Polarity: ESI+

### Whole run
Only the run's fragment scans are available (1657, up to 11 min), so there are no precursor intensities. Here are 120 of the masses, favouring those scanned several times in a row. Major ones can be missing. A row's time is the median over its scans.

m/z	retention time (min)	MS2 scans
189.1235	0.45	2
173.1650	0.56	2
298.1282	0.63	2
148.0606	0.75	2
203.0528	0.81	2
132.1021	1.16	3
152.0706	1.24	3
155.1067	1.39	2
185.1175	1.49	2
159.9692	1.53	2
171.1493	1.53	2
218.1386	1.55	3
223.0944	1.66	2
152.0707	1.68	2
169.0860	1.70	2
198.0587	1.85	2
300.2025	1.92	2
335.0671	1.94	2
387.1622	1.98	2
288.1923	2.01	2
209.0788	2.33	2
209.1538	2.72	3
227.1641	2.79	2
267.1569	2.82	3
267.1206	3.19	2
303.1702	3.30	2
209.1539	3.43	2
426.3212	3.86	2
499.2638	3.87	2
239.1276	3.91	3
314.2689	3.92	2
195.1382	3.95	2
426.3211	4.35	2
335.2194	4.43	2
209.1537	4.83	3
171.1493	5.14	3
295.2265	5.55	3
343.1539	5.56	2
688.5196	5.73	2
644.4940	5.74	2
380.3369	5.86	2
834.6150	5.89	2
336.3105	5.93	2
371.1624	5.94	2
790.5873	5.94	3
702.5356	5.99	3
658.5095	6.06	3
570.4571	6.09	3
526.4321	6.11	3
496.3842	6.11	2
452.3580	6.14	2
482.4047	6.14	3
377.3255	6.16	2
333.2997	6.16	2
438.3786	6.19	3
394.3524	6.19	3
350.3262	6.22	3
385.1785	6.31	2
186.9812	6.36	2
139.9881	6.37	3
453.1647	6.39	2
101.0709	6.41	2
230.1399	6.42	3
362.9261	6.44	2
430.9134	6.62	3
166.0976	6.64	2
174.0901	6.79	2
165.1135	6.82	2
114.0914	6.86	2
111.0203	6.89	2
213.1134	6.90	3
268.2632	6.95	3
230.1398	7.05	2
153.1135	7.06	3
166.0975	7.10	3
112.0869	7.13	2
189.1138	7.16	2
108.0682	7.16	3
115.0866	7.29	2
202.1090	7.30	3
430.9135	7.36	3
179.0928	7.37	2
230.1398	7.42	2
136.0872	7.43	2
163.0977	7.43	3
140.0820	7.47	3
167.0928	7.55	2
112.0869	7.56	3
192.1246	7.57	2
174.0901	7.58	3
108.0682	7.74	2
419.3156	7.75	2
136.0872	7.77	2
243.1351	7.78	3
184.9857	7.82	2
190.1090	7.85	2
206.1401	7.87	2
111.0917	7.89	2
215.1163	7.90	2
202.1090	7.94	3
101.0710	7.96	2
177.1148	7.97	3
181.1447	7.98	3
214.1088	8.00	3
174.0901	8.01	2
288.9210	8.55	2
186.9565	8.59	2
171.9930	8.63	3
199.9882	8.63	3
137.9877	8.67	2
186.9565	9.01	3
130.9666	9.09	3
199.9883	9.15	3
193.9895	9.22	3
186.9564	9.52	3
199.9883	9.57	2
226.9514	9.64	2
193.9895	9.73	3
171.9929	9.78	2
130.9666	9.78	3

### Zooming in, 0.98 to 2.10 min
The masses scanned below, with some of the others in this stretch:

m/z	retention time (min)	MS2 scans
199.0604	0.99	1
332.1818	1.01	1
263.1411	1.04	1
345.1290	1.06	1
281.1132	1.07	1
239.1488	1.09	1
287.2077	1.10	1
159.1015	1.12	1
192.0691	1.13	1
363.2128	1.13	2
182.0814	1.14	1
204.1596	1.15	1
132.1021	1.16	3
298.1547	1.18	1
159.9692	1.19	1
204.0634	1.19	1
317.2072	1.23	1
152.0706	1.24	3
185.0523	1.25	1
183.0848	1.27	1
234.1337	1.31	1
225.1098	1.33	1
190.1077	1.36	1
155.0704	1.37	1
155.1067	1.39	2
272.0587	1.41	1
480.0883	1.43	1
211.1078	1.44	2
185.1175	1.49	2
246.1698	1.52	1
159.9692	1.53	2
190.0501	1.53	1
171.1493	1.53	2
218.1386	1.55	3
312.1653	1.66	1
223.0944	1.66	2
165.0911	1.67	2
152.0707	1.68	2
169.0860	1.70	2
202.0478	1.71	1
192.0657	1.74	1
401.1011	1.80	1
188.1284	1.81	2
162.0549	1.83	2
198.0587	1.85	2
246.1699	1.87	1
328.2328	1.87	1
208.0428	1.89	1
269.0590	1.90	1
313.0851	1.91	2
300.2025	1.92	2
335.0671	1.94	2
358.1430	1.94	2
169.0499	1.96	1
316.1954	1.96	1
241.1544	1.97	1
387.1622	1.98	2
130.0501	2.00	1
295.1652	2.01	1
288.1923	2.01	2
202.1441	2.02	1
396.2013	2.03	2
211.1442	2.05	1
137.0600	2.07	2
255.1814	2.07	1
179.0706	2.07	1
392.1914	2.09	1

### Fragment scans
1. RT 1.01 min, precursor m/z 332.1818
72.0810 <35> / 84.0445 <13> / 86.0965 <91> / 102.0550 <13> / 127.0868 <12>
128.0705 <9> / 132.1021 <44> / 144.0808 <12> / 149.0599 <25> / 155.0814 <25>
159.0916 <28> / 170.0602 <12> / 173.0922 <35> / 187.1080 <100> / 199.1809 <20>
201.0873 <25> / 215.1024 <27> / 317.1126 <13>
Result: C14H26N3O6+; most likely C14H25N3O6 as [M+H]+. No structure assigned. (p = 0.96).
Peak formulas, by exact mass:
  72.0810 = C4H10N+
  84.0445 = C4H6NO+
  86.0965 = C5H12N+
  102.0550 = C4H8NO2+
  127.0868 = C6H11N2O+
  128.0705 = C6H10NO2+
  132.1021 = C6H14NO2+
  144.0808 = C10H10N+
  149.0599 = C9H9O2+
  155.0814 = C7H11N2O2+
  159.0916 = C10H11N2+
  170.0602 = C11H8NO+
  173.0922 = C7H13N2O3+
  187.1080 = C8H15N2O3+
  199.1809 = C11H23N2O+
  201.0873 = C8H13N2O4+
  215.1024 = C9H15N2O4+

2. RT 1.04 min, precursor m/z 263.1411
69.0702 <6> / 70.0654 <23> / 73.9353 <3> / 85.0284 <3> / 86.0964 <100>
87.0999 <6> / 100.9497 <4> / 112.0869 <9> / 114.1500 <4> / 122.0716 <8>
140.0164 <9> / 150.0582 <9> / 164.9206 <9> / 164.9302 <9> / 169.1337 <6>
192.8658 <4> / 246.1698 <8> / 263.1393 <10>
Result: Tentatively Leu-met, CSCCC(NC(=O)C(N)CC(C)C)C(=O)O or a related isomer (C11H22N2O3S, [M+H]+). (p = 0.63).
Peak formulas, by exact mass:
  69.0702 = C5H9+
  70.0654 = C4H8N+
  86.0964 = C5H12N+
  140.0164 = C6H6NOS+
  150.0582 = C5H12NO2S+
  169.1337 = C9H17N2O+

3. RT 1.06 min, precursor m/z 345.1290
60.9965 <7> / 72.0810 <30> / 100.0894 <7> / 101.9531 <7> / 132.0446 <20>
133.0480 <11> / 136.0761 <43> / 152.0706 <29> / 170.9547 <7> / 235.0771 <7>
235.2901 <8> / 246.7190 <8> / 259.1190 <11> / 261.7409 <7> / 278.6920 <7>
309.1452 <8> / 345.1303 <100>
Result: Best ion formula, uncertain: C14H21N2O8+. Another ion of the same compound would help confirm this. (p = 0.73).
Peak formulas, by exact mass:
  72.0810 = C4H10N+
  132.0446 = C8H6NO+
  136.0761 = C8H10NO+
  152.0706 = C8H10NO2+
  345.1303 = C14H21N2O8+ precursor

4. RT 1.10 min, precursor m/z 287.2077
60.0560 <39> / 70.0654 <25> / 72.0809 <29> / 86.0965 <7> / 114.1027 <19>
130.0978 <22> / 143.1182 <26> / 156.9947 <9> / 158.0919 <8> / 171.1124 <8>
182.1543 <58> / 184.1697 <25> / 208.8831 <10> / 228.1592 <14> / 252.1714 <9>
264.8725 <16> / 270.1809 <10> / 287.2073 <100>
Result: C13H27N4O3+; most likely C13H26N4O3 as [M+H]+. No structure assigned. (p = 0.85). Class: Carboxylic acids and derivatives.
Peak formulas, by exact mass:
  70.0654 = C4H8N+
  72.0809 = C4H10N+
  86.0965 = C5H12N+
  114.1027 = C5H12N3+
  130.0978 = C5H12N3O+
  143.1182 = C7H15N2O+
  158.0919 = C6H12N3O2+
  171.1124 = C8H15N2O2+
  182.1543 = C11H20NO+
  184.1697 = C11H22NO+
  228.1592 = C12H22NO3+
  252.1714 = C13H22N3O2+
  270.1809 = C13H24N3O3+
  287.2073 = C13H27N4O3+ precursor

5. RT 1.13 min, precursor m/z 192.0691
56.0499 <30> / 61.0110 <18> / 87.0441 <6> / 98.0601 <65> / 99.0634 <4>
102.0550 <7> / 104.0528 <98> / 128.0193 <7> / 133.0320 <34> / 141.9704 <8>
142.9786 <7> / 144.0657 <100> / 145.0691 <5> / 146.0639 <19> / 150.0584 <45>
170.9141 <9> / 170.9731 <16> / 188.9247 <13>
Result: Neutral formula C7H13NO3S ([M+H]+); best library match N-acetyl-dl-methionine, SMILES CSCCC(NC(C)=O)C(=O)O. The isomer CCCC(=O)NC(CS)C(=O)O fits about as well.
Peak formulas, by exact mass:
  56.0499 = C3H6N+
  61.0110 = C2H5S+
  98.0601 = C5H8NO+
  102.0550 = C4H8NO2+
  104.0528 = C4H10NS+
  133.0320 = C5H9O2S+
  144.0657 = C6H10NO3+
  146.0639 = C6H12NOS+
  150.0584 = C5H12NO2S+

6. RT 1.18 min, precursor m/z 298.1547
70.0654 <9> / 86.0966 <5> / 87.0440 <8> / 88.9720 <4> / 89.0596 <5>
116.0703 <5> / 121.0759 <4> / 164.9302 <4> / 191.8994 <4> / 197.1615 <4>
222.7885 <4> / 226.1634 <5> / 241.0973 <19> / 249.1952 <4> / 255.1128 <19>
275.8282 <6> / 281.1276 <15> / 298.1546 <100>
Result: C17H20N3O2+; most likely C17H19N3O2 as [M+H]+. No structure assigned. (p = 0.88).
Peak formulas, by exact mass:
  70.0654 = C4H8N+
  86.0966 = C5H12N+
  87.0440 = C4H7O2+
  116.0703 = C5H10NO2+
  121.0759 = C7H9N2+
  241.0973 = C14H13N2O2+
  255.1128 = C15H15N2O2+
  281.1276 = C17H17N2O2+
  298.1546 = C17H20N3O2+ precursor

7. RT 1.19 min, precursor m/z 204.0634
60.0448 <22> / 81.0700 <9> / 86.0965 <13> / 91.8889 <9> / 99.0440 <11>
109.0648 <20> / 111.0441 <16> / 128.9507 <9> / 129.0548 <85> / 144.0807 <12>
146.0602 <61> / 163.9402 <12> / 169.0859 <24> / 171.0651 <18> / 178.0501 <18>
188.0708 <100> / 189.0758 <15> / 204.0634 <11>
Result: Low-mass fragments fit 171.0651 C8H11O4+, 129.0548 C6H9O3+, 111.0441 C6H7O2+, 109.0648 C7H9O+, 99.0440 C5H7O2+, 81.0700 C6H9+, 60.0448 C2H6NO+.

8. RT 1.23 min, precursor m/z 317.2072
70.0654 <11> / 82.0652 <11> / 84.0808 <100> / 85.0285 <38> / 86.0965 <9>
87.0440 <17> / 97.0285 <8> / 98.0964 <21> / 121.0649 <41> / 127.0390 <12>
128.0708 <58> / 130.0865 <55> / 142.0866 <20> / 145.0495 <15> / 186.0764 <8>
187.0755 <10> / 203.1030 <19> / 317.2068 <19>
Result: C15H29N2O5+; most likely C15H28N2O5 as [M+H]+. No structure assigned. (p = 0.82). Class: Carboxylic acids and derivatives.
Peak formulas, by exact mass:
  70.0654 = C4H8N+
  82.0652 = C5H8N+
  84.0808 = C5H10N+
  85.0285 = C4H5O2+
  86.0965 = C5H12N+
  87.0440 = C4H7O2+
  97.0285 = C5H5O2+
  98.0964 = C6H12N+
  121.0649 = C8H9O+
  127.0390 = C6H7O3+
  128.0708 = C6H10NO2+
  130.0865 = C6H12NO2+
  142.0866 = C7H12NO2+
  145.0495 = C6H9O4+
  186.0764 = C8H12NO4+
  203.1030 = C8H15N2O4+
  317.2068 = C15H29N2O5+ precursor

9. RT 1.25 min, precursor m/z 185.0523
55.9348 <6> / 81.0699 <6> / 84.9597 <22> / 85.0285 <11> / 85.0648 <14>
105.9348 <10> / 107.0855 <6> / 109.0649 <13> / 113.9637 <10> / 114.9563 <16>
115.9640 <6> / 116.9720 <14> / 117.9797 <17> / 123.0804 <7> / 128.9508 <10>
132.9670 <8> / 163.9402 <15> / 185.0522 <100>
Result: Low-mass fragments fit 123.0804 C8H11O+, 109.0649 C7H9O+, 107.0855 C8H11+, 85.0285 C4H5O2+.

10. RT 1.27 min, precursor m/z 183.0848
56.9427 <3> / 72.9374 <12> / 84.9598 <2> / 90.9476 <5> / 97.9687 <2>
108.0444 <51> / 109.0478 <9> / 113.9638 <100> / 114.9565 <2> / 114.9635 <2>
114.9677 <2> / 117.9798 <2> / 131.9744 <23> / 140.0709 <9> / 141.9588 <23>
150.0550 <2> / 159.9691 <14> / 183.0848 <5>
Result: Best ion formula, uncertain: C9H12NO3+. The selected precursor is its M+1 isotope peak.

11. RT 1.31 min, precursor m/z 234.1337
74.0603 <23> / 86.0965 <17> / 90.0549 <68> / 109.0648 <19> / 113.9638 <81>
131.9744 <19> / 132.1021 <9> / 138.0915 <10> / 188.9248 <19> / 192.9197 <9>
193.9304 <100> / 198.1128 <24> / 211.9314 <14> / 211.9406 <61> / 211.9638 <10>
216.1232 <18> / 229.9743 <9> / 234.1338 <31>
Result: C10H20NO5+; most likely C10H19NO5 as [M+H]+. No structure assigned. Much of the strong signal is not assigned to this ion.

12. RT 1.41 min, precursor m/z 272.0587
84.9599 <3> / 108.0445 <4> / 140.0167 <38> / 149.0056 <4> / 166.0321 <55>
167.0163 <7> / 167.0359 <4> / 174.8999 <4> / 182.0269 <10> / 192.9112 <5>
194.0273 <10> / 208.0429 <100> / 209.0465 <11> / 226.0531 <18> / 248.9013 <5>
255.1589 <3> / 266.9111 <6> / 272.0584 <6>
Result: C11H14NO5S+; most likely C11H13NO5S as [M+H]+. No structure assigned. (p = 0.98).
Structure candidates for C11H13NO5S [M+H]+, most likely first:
  CC(=O)Nc1ccc(O)c(SCC(O)C(=O)O)c1 (in silico) (0.22)
  not listed (0.78)
Peak formulas, by exact mass:
  140.0167 = C6H6NOS+
  166.0321 = C8H8NOS+
  167.0163 = C8H7O2S+
  182.0269 = C8H8NO2S+
  194.0273 = C9H8NO2S+
  208.0429 = C10H10NO2S+
  226.0531 = C10H12NO3S+
  272.0584 = C11H14NO5S+ precursor

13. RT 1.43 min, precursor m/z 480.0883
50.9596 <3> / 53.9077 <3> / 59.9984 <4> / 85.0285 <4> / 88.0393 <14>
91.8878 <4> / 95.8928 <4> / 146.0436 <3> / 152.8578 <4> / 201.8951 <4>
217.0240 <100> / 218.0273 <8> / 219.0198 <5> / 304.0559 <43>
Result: Neutral losses: C6H8O6 to 304.0559. Low-mass fragments fit 88.0393 C3H6NO2+.

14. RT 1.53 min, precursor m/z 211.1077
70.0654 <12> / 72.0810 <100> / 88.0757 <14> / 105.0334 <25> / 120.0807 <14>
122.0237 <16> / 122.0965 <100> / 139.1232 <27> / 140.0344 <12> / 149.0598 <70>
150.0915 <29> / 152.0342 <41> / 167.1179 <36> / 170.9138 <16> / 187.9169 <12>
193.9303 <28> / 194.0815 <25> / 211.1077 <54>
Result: C10H15N2O3+; most likely C10H14N2O3 as [M+H]+. No structure assigned. (p = 0.87).
Structure candidates for C10H14N2O3 [M+H]+, most likely first:
  NCCCCn1c(C=O)ccc1C(=O)O (in silico) (0.12)
  not listed (0.88)
Peak formulas, by exact mass:
  70.0654 = C4H8N+
  72.0810 = C4H10N+
  88.0757 = C4H10NO+
  105.0334 = C7H5O+
  120.0807 = C8H10N+
  122.0237 = C6H4NO2+
  122.0965 = C8H12N+
  139.1232 = C8H15N2+
  140.0344 = C6H6NO3+
  149.0598 = C9H9O2+
  150.0915 = C9H12NO+
  152.0342 = C7H6NO3+
  167.1179 = C9H15N2O+
  194.0815 = C10H12NO3+
  211.1077 = C10H15N2O3+ precursor

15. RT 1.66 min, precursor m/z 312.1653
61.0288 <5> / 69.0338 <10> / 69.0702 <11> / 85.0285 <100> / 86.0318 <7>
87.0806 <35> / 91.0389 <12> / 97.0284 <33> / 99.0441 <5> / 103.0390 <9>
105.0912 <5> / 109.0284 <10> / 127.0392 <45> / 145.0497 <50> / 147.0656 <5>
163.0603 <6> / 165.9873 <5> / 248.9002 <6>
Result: C12H26NO8+; most likely C12H22O8 as [M+NH4]+. No structure assigned. (p = 0.97).
Peak formulas, by exact mass:
  61.0288 = C2H5O2+
  69.0338 = C4H5O+
  69.0702 = C5H9+
  85.0285 = C4H5O2+
  87.0806 = C5H11O+
  91.0389 = C3H7O3+
  97.0284 = C5H5O2+
  99.0441 = C5H7O2+
  103.0390 = C4H7O3+
  105.0912 = C5H13O2+
  109.0284 = C6H5O2+
  127.0392 = C6H7O3+
  145.0497 = C6H9O4+
  147.0656 = C6H11O4+
  163.0603 = C6H11O5+

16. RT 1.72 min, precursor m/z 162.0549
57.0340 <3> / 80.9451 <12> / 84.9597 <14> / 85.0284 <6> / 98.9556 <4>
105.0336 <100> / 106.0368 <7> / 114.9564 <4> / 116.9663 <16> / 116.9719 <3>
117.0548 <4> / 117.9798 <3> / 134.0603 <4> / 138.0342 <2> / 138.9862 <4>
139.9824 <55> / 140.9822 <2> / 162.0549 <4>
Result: The ion is C9H8NO2+. (p = 0.93).
Structure candidates, most likely first:
  Hippuric acid, O=C(O)CNC(=O)c1ccccc1 as [M+H-H2O]+ (0.45)
  2-phenyloxazol-5(4H)-one, O=C1CN=C(c2ccccc2)O1 as [M+H]+ (0.06)
  not listed (0.49)
Peak formulas, by exact mass:
  85.0284 = C4H5O2+
  105.0336 = C7H5O+
  162.0549 = C9H8NO2+ precursor

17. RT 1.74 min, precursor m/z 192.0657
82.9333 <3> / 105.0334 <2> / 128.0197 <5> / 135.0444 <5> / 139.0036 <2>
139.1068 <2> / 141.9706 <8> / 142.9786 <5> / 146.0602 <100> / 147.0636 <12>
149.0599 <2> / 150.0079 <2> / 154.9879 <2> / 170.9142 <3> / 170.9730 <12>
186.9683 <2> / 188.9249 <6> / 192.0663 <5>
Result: C10H10NO3+; most likely C10H9NO3 as [M+H]+. No structure assigned. This scan alone may not settle the call. (p = 0.84).
Structure candidates for C10H9NO3 [M+H]+, most likely first:
  5-hydroxyindole-3-acetic acid, O=C(O)Cc1c[nH]c2ccc(O)cc12 (0.15)
  (2-oxo-2,3-dihydro-1H-indol-3-yl)acetic acid, O=C(O)CC1C(O)=Nc2ccccc21 (0.03)
  not listed (0.82)
Peak formulas, by exact mass:
  135.0444 = C8H7O2+
  146.0602 = C9H8NO+
  192.0663 = C10H10NO3+ precursor

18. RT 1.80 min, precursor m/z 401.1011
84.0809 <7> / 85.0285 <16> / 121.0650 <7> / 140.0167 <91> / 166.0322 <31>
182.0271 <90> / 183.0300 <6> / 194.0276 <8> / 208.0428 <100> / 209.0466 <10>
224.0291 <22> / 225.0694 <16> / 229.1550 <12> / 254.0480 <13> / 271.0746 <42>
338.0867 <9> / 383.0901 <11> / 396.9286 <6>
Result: C16H21N2O8S+; most likely C16H20N2O8S as [M+H]+. No structure assigned. (p = 0.95).
Peak formulas, by exact mass:
  84.0809 = C5H10N+
  85.0285 = C4H5O2+
  121.0650 = C8H9O+
  140.0167 = C6H6NOS+
  166.0322 = C8H8NOS+
  182.0271 = C8H8NO2S+
  194.0276 = C9H8NO2S+
  208.0428 = C10H10NO2S+
  224.0291 = C14H8OS+•
  225.0694 = C10H13N2O2S+
  254.0480 = C11H12NO4S+
  271.0746 = C11H15N2O4S+
  338.0867 = C15H16NO8+
  383.0901 = C16H19N2O7S+

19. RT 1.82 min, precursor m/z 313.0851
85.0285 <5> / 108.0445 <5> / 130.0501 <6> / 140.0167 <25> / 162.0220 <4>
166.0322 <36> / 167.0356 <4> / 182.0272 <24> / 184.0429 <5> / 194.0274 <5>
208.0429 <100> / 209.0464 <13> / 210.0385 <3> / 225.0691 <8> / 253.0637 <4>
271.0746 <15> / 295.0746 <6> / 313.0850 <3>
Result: Likely Acetaminophen mercapturate, CC(=O)Nc1ccc(O)c(SCC(NC(C)=O)C(=O)O)c1 (C13H16N2O5S, [M+H]+). (p = 0.75).
Structure candidates for C13H16N2O5S [M+H]+, most likely first:
  Acetaminophen mercapturate, CC(=O)Nc1ccc(O)c(SCC(NC(C)=O)C(=O)O)c1 (0.75)
  not listed (0.25)
Peak formulas, by exact mass:
  85.0285 = C4H5O2+
  108.0445 = C6H6NO+
  130.0501 = C5H8NO3+ from *CC(NC(C)=O)C(=O)O
  140.0167 = C6H6NOS+
  162.0220 = C5H8NO3S+ from *SCC(NC(C)=O)C(=O)O
  166.0322 = C8H8NOS+
  182.0272 = C8H8NO2S+ from *Sc1cc(NC(C)=O)ccc1O
  184.0429 = C8H10NO2S+ from *Sc1cc(NC(C)=O)ccc1O
  194.0274 = C9H8NO2S+
  208.0429 = C10H10NO2S+
  225.0691 = C10H13N2O2S+
  253.0637 = C11H13N2O3S+
  271.0746 = C11H15N2O4S+
  295.0746 = C13H15N2O4S+
  313.0850 = C13H17N2O5S+ precursor

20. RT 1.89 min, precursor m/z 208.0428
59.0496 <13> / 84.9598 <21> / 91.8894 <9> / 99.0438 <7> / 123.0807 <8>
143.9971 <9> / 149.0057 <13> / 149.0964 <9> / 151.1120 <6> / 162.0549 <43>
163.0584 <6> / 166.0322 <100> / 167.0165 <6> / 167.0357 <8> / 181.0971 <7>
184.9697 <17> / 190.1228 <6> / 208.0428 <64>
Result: Best ion formula, uncertain: C10H10NO2S+. (p = 0.62).
Peak formulas, by exact mass:
  99.0438 = C5H7O2+
  149.0057 = C8H5OS+
  162.0549 = C9H8NO2+
  166.0322 = C8H8NOS+
  167.0165 = C8H7O2S+
  208.0428 = C10H10NO2S+ precursor

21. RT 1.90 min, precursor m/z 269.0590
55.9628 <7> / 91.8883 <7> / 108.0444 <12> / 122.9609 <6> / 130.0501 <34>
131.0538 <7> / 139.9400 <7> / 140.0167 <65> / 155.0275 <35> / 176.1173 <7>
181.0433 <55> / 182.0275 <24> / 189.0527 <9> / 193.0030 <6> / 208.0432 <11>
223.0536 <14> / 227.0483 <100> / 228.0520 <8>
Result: C11H13N2O4S+; most likely C11H12N2O4S as [M+H]+. No structure assigned. (p = 0.81).
Peak formulas, by exact mass:
  108.0444 = C6H6NO+
  130.0501 = C5H8NO3+
  140.0167 = C6H6NOS+
  155.0275 = C6H7N2OS+
  181.0433 = C8H9N2OS+
  182.0275 = C8H8NO2S+
  208.0432 = C10H10NO2S+
  223.0536 = C10H11N2O2S+
  227.0483 = C9H11N2O3S+

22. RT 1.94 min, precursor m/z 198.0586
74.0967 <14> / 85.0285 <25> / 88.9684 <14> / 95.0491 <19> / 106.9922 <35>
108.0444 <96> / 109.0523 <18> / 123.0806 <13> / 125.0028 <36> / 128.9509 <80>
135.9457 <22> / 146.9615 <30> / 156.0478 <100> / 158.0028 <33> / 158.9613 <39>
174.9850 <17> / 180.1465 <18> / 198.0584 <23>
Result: Best ion formula, uncertain: C9H12NO2S+. Much of the strong signal is not assigned to this ion.

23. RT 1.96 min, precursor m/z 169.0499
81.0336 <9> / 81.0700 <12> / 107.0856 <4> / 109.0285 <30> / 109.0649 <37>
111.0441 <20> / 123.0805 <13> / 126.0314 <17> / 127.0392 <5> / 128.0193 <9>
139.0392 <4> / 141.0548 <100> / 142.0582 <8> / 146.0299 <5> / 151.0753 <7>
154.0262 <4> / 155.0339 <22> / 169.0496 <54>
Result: C8H9O4+; most likely C8H8O4 as [M+H]+. No structure assigned. (p = 0.95).
Structure candidates for C8H8O4 [M+H]+, most likely first:
  2,6-Dimethoxyquinone, COC1=CC(=O)C=C(OC)C1=O (0.25)
  2,5-Dimethoxy-1,4-benzoquinone, COC1=CC(=O)C(OC)=CC1=O (0.19)
  2,3-Dimethoxy-1,4-benzoquinone, COC1=C(OC)C(=O)C=CC1=O (0.07)
  4,5-dimethoxycyclohexa-3,5-diene-1,2-dione, COC1=CC(=O)C(=O)C=C1OC (0.04)
  3,5-dimethoxycyclohexa-3,5-diene-1,2-dione, COC1=CC(=O)C(=O)C(OC)=C1 (0.03)
  not listed (0.42)
Peak formulas, by exact mass:
  81.0336 = C5H5O+
  81.0700 = C6H9+
  109.0285 = C6H5O2+
  111.0441 = C6H7O2+
  126.0314 = C6H6O3+•
  127.0392 = C6H7O3+
  139.0392 = C7H7O3+
  141.0548 = C7H9O3+
  155.0339 = C7H7O4+
  169.0496 = C8H9O4+ precursor

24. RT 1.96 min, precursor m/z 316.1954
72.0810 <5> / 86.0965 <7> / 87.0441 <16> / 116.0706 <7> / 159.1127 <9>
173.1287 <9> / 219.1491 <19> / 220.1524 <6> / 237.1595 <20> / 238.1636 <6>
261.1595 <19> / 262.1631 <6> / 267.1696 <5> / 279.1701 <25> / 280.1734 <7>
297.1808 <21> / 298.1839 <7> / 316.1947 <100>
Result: Low-mass fragments fit 173.1287 C8H17N2O2+, 159.1127 C7H15N2O2+, 116.0706 C5H10NO2+, 87.0441 C4H7O2+, 86.0965 C5H12N+, 72.0810 C4H10N+. Commonly read as 86.0965 (leucine or isoleucine immonium), though other structures fit.

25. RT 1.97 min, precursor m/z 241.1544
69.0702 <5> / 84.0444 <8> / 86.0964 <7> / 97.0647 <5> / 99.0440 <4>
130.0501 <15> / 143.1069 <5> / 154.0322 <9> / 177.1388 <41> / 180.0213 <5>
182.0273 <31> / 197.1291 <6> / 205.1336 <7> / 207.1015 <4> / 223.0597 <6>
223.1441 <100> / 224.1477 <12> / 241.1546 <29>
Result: The ion is C12H21N2O3+. (p = 0.99).
Peak formulas, by exact mass:
  69.0702 = C5H9+
  84.0444 = C4H6NO+
  86.0964 = C5H12N+
  97.0647 = C6H9O+
  99.0440 = C5H7O2+
  130.0501 = C5H8NO3+
  143.1069 = C8H15O2+
  177.1388 = C11H17N2+
  197.1291 = C10H17N2O2+
  205.1336 = C12H17N2O+
  223.1441 = C12H19N2O2+
  241.1546 = C12H21N2O3+ precursor

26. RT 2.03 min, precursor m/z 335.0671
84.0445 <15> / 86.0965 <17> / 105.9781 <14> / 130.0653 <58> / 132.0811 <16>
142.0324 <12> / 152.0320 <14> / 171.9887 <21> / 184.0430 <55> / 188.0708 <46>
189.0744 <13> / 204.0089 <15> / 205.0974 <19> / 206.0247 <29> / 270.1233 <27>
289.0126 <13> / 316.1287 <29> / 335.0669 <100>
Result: This mass peaks at the same time as that of scan 19, and together they fit one molecule, C13H16N2O5S, as [M+H]+ there and [M+Na]+ here. [M+Na]+ of C13H16N2O5S; best candidate, uncertain: Acetaminophen mercapturate, CC(=O)Nc1ccc(O)c(SCC(NC(C)=O)C(=O)O)c1. (p = 0.68).
Structure candidates for C13H16N2O5S [M+Na]+, most likely first:
  Acetaminophen mercapturate, CC(=O)Nc1ccc(O)c(SCC(NC(C)=O)C(=O)O)c1 (0.68)
  not listed (0.32)
Peak formulas, by exact mass:
  84.0445 = C4H6NO+
  86.0965 = C5H12N+
  105.9781 = CNO5+
  130.0653 = C9H8N+
  132.0811 = C9H10N+
  142.0324 = C6H8NOS+
  152.0320 = C5H7NNaO3+
  184.0430 = C8H10NO2S+
  188.0708 = C11H10NO2+
  204.0089 = C8H7NNaO2S+
  205.0974 = C11H13N2O2+
  206.0247 = C8H9NNaO2S+
  335.0669 = C13H16N2NaO5S+ precursor

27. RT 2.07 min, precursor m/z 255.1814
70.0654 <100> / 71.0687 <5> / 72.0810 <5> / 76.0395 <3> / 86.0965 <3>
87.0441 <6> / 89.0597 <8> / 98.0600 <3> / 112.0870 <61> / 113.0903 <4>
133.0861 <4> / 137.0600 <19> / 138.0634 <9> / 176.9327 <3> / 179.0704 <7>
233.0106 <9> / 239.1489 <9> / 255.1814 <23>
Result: Best ion formula, uncertain: C12H23N4O2+. (p = 0.64).
Peak formulas, by exact mass:
  70.0654 = C4H8N+
  72.0810 = C4H10N+
  87.0441 = C4H7O2+
  112.0870 = C5H10N3+
  137.0600 = C8H9O2+
  255.1814 = C12H23N4O2+ precursor

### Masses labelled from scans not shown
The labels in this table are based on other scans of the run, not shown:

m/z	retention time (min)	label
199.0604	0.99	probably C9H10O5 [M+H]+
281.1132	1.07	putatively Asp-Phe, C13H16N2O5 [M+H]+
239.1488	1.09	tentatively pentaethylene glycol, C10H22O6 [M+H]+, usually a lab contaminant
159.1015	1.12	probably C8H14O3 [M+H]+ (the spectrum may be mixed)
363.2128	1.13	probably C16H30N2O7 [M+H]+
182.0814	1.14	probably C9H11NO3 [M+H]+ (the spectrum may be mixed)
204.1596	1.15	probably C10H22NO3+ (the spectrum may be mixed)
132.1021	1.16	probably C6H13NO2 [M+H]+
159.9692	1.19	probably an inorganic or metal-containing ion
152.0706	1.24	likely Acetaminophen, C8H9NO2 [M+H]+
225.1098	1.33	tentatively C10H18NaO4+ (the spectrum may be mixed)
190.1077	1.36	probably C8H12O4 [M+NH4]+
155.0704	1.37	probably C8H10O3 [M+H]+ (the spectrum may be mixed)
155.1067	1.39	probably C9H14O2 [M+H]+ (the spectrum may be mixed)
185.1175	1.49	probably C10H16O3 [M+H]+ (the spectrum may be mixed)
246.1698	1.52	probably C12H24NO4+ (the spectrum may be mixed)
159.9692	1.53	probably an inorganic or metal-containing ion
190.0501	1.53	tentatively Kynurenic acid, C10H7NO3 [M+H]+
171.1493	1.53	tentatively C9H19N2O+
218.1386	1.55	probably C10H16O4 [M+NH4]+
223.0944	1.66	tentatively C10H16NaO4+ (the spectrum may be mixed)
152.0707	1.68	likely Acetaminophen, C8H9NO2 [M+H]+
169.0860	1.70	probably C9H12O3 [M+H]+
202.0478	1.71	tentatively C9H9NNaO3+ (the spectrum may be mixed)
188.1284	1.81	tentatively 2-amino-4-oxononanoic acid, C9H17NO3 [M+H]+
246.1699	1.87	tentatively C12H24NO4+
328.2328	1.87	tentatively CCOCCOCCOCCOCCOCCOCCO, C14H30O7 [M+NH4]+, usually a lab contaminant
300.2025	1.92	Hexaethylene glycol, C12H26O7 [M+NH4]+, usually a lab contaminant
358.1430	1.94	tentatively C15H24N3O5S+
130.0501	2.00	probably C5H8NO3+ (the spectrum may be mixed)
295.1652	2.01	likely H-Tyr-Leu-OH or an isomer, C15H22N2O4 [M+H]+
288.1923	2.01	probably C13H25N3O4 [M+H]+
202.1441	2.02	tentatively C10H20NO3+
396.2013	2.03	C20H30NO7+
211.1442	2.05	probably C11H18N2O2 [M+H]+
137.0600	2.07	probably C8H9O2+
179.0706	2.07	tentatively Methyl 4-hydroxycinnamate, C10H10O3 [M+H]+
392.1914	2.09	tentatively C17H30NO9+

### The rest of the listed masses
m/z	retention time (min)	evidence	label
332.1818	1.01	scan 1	probably C14H25N3O6 [M+H]+
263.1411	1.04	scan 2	tentatively Leu-met or an isomer, C11H22N2O3S [M+H]+
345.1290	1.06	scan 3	tentatively C14H21N2O8+
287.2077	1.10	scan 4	probably C13H26N4O3 [M+H]+
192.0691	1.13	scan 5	putatively N-acetyl-dl-methionine or an isomer, C7H13NO3S [M+H]+
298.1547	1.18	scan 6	probably C17H19N3O2 [M+H]+
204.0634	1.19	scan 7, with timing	probably [M+Na]+ of the molecule that gives 182.0814 (C9H11NO3)
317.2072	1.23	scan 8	probably C15H28N2O5 [M+H]+
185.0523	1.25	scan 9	unlabelled
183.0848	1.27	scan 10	perhaps an isotope peak of C9H12NO3+
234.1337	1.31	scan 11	probably C10H19NO5 [M+H]+ (the spectrum may be mixed)
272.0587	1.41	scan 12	probably C11H13NO5S [M+H]+
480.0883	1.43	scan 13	unlabelled
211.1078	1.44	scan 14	probably C10H14N2O3 [M+H]+
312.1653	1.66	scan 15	probably C12H22O8 [M+NH4]+
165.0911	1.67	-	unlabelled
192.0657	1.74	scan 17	probably C10H9NO3 [M+H]+
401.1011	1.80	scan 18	probably C16H20N2O8S [M+H]+
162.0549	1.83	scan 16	C9H8NO2+
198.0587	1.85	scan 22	tentatively C9H12NO2S+ (the spectrum may be mixed)
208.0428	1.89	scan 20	tentatively C10H10NO2S+
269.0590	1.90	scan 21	probably C11H12N2O4S [M+H]+
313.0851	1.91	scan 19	likely Acetaminophen mercapturate, C13H16N2O5S [M+H]+
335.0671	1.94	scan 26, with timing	probably [M+Na]+ of the molecule that gives 313.0851 (likely Acetaminophen mercapturate)
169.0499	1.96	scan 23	probably C8H8O4 [M+H]+
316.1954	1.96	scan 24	unlabelled
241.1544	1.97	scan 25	C12H21N2O3+
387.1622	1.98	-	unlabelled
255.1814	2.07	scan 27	tentatively C12H23N4O2+

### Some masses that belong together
- At 1.14 min, 2 masses probably come from one molecule, C9H11NO3: 182.0814 [M+H]+ and 204.0634 [M+Na]+.
- At 1.91 min, 2 masses probably come from one molecule, likely Acetaminophen mercapturate (C13H16N2O5S): 313.0851 [M+H]+ and 335.0671 [M+Na]+.